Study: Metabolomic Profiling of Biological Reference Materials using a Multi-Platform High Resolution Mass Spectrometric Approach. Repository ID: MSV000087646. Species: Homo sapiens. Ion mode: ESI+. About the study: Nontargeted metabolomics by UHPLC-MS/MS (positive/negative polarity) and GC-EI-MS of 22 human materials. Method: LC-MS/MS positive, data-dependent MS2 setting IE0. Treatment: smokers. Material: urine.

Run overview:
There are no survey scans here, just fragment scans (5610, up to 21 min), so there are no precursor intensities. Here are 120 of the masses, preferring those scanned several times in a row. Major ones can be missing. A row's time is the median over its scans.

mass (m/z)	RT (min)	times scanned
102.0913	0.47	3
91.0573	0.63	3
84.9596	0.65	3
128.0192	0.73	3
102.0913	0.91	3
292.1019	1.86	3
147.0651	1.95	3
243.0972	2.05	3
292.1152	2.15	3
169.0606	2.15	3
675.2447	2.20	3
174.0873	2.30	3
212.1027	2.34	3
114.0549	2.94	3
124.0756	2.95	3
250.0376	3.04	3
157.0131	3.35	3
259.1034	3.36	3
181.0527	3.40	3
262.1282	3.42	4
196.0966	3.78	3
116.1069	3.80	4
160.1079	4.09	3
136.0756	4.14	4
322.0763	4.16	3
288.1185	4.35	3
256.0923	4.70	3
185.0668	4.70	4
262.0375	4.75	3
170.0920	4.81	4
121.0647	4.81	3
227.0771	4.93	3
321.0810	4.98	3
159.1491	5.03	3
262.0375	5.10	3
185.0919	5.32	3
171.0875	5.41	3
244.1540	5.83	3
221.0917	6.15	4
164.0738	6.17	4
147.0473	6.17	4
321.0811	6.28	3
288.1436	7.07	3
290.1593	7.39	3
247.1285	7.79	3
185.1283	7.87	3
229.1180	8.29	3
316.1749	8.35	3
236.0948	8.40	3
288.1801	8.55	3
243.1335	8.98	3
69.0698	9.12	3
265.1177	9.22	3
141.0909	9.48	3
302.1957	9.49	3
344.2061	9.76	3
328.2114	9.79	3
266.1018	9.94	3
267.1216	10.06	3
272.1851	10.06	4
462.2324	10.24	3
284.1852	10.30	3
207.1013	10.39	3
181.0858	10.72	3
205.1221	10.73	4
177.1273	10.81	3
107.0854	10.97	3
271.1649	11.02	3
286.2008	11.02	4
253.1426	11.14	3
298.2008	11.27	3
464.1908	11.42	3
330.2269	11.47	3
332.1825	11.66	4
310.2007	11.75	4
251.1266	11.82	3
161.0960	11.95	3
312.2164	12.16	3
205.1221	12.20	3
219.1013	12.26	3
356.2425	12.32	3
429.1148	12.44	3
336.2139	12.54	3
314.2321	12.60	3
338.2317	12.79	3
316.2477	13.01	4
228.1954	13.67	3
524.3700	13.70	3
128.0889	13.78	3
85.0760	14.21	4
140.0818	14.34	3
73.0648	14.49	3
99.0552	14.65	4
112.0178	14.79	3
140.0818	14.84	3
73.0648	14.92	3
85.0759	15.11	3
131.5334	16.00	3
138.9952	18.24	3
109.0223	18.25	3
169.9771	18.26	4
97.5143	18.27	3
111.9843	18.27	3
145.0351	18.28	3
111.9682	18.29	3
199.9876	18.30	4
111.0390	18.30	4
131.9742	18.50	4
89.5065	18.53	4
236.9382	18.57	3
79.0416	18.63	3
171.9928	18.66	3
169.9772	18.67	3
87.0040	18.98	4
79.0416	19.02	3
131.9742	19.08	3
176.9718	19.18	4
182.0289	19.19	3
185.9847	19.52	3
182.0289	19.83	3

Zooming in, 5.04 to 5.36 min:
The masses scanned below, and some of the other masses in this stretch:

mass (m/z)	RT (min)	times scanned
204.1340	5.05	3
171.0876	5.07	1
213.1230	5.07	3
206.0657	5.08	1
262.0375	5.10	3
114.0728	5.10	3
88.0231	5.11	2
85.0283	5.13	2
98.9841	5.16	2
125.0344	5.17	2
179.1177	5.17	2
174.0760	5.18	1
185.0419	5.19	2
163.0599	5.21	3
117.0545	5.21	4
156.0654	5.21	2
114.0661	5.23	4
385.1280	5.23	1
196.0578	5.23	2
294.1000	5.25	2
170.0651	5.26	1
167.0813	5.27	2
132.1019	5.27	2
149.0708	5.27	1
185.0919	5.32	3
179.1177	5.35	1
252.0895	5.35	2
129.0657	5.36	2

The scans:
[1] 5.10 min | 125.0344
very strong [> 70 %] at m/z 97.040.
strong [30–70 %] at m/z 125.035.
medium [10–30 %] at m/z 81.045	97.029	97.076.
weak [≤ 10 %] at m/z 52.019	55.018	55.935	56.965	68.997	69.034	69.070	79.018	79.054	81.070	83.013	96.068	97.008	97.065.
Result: Tentatively Pyrazinoic acid, O=C(O)c1cnccn1 (C5H4N2O2, [M+H]+).
Candidates for C5H4N2O2 [M+H]+, with the chance of each:
Pyrazinoic acid, O=C(O)c1cnccn1, p=70%
7-hydroxy-1,4-diazepin-5-one, O=c1cc(O)nccn1, p=7%
1,6-dihydrofuro[3,4-d]imidazol-4-one, O=C1OCc2[nH]cnc21, p=4%
other, p=19%
Assigned peaks:
125.035 precursor
97.040 C4H5N2O+ loss of CO
83.013 C4H3O2+ loss of CH2N2
81.045 C4H5N2+ loss of CO2
69.034 C4H5O+ loss of CN2O
68.997 C3HO2+ loss of C2H4N2

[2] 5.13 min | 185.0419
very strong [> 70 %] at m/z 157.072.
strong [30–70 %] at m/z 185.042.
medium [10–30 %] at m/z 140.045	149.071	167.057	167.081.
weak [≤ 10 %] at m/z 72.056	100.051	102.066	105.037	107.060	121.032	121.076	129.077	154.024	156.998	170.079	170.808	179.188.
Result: The ion is C6H10NaO5+. This ion alone may not settle the call. Much of the strong signal is not assigned to this ion.

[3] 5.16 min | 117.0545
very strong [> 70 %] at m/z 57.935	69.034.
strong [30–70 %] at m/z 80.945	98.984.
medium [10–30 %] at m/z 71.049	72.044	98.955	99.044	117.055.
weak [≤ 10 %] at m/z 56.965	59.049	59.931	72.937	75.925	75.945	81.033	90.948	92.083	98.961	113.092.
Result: Ion C5H9O3+, likely [M+H]+ of C5H8O3; structure open.

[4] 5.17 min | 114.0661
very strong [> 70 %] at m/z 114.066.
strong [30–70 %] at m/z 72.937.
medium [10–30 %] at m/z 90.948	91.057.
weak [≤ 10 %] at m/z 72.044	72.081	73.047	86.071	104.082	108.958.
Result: The ion is C4H8N3O+. Possibly formed in the source.

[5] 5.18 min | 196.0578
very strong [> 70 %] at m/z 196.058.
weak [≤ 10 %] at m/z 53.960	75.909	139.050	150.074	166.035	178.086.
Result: The ion is C7H11NNaO4+. This ion alone may not settle the call.

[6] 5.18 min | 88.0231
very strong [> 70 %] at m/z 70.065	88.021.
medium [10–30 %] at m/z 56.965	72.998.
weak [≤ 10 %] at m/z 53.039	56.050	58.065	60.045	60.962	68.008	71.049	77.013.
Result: Low-mass fragments fit 56.050 C3H6N+. No confident formula. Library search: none.

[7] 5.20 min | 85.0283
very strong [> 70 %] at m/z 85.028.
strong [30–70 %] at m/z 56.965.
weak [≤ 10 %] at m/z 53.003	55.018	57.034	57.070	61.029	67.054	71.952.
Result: The ion is C4H5O2+. Possibly formed in the source.

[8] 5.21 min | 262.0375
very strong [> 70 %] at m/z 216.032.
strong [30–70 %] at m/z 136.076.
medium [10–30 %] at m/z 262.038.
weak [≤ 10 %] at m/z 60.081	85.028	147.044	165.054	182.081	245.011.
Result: [M+H]+ of C9H11NO6S, probably tyrosine O-sulfate, NC(Cc1ccc(OS(=O)(=O)O)cc1)C(=O)O. Likely class: Carboxylic acids and derivatives.
Candidates for C9H11NO6S [M+H]+, with the chance of each:
tyrosine O-sulfate, NC(Cc1ccc(OS(=O)(=O)O)cc1)C(=O)O, p=76%
other, p=24%
Assigned peaks:
262.038 precursor
216.032 C8H10NO4S+ loss of CH2O2
182.081 C9H12NO3+ loss of SO3
165.054 C9H9O3+ loss of H3NO3S
136.076 C8H10NO+ tyrosine immonium
85.028 C4H5O2+

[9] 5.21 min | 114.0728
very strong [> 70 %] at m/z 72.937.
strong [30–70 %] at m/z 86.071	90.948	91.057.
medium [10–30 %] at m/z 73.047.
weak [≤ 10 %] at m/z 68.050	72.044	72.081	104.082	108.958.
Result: No confident formula. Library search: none.

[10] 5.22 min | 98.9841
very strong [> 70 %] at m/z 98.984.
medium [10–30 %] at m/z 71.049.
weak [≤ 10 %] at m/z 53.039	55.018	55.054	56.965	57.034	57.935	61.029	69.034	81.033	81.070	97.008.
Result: No confident formula. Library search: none.

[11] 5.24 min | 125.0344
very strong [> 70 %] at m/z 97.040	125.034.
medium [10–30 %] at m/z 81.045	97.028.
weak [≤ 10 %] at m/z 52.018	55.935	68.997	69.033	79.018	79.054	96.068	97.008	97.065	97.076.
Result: Tentatively Pyrazinoic acid, O=C(O)c1cnccn1 (C5H4N2O2, [M+H]+). Likely class: Diazines.
Candidates for C5H4N2O2 [M+H]+, with the chance of each:
Pyrazinoic acid, O=C(O)c1cnccn1, p=70%
7-hydroxy-1,4-diazepin-5-one, O=c1cc(O)nccn1, p=7%
1,6-dihydrofuro[3,4-d]imidazol-4-one, O=C1OCc2[nH]cnc21, p=4%
other, p=19%
Assigned peaks:
125.034 precursor
97.040 C4H5N2O+ loss of CO
81.045 C4H5N2+ loss of CO2

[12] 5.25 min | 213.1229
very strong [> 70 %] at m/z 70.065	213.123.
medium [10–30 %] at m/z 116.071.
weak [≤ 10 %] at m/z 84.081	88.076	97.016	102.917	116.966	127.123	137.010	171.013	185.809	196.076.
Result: Tentatively Pro-Pro, O=C(O)C1CCCN1C(=O)C1CCCN1 or a related isomer (C10H16N2O3, [M+H]+). Likely class: Carboxylic acids and derivatives.
Assigned peaks:
213.123 precursor
116.071 C5H10NO2+ loss of C5H7NO
88.076 C4H10NO+
70.065 C4H8N+

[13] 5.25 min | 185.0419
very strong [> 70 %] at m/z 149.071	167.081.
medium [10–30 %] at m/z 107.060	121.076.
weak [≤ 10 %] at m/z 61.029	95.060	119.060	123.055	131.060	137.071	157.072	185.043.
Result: Tentative composition C6H10NaO5+. This ion alone may not settle the call. Much of the strong signal is not assigned to this ion.

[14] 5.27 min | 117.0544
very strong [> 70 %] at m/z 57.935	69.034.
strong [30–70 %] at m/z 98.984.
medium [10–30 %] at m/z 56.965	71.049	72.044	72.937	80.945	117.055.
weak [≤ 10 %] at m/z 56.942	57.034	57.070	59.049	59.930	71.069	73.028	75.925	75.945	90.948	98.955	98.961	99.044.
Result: Ion C5H9O3+, likely [M+H]+ of C5H8O3; structure open.

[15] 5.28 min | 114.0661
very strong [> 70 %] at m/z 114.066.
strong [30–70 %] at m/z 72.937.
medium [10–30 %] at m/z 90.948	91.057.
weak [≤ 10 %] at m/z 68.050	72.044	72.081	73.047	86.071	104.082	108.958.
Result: The ion is C4H8N3O+. Possibly formed in the source.

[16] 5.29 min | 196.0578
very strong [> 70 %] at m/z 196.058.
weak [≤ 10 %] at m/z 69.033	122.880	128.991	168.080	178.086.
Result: The ion is C7H11NNaO4+. This ion alone may not settle the call.

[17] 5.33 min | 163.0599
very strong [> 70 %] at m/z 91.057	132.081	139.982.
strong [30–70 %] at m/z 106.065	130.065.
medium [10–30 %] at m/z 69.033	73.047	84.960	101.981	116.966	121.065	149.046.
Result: Tentative composition C6H11O5+. This scan alone may not settle the call. Much of the strong signal is not assigned to this ion.

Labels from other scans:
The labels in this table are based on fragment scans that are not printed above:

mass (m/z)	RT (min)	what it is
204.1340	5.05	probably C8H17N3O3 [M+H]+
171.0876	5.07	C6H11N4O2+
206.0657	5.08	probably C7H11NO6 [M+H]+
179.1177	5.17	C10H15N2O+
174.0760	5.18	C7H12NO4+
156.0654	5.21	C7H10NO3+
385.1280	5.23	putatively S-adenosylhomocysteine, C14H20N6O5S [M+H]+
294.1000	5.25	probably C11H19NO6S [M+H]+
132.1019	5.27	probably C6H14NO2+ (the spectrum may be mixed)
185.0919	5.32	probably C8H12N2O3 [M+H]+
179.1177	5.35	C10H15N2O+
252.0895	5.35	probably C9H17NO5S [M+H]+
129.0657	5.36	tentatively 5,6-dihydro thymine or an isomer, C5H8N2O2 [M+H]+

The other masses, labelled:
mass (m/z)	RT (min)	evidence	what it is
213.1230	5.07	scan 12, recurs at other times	tentatively Pro-Pro or an isomer, C10H16N2O3 [M+H]+ (perhaps background, or a peak's tail)
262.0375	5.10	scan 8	likely tyrosine O-sulfate, C9H11NO6S [M+H]+
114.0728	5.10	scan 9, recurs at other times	unknown (perhaps background, or a peak's tail)
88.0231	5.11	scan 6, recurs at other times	unknown (perhaps background, or a peak's tail)
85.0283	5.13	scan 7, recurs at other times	probably C4H5O2+ (perhaps background, or a peak's tail)
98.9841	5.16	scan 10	unknown
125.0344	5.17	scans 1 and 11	tentatively Pyrazinoic acid, C5H4N2O2 [M+H]+
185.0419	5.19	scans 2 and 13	probably C6H10NaO5+ (the spectrum may be mixed)
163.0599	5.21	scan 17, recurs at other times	tentatively C6H11O5+ (the spectrum may be mixed) (perhaps background, or a peak's tail)
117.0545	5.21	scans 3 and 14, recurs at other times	probably C5H8O3 [M+H]+ (perhaps background, or a peak's tail)
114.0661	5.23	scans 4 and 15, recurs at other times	probably C4H8N3O+ (perhaps background, or a peak's tail)
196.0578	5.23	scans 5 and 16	probably C7H11NNaO4+
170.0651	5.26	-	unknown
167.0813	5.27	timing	probably [M+H-H2O]+ of the molecule that gives 185.0919 (C8H12N2O3)
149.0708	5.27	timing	probably [M+H-2H2O]+ of the molecule that gives 185.0919 (C8H12N2O3)

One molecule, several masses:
- At 5.32 min, 3 masses probably come from one molecule, C8H12N2O3: 185.0919 [M+H]+, 167.0813 [M+H-H2O]+ and 149.0708 [M+H-2H2O]+.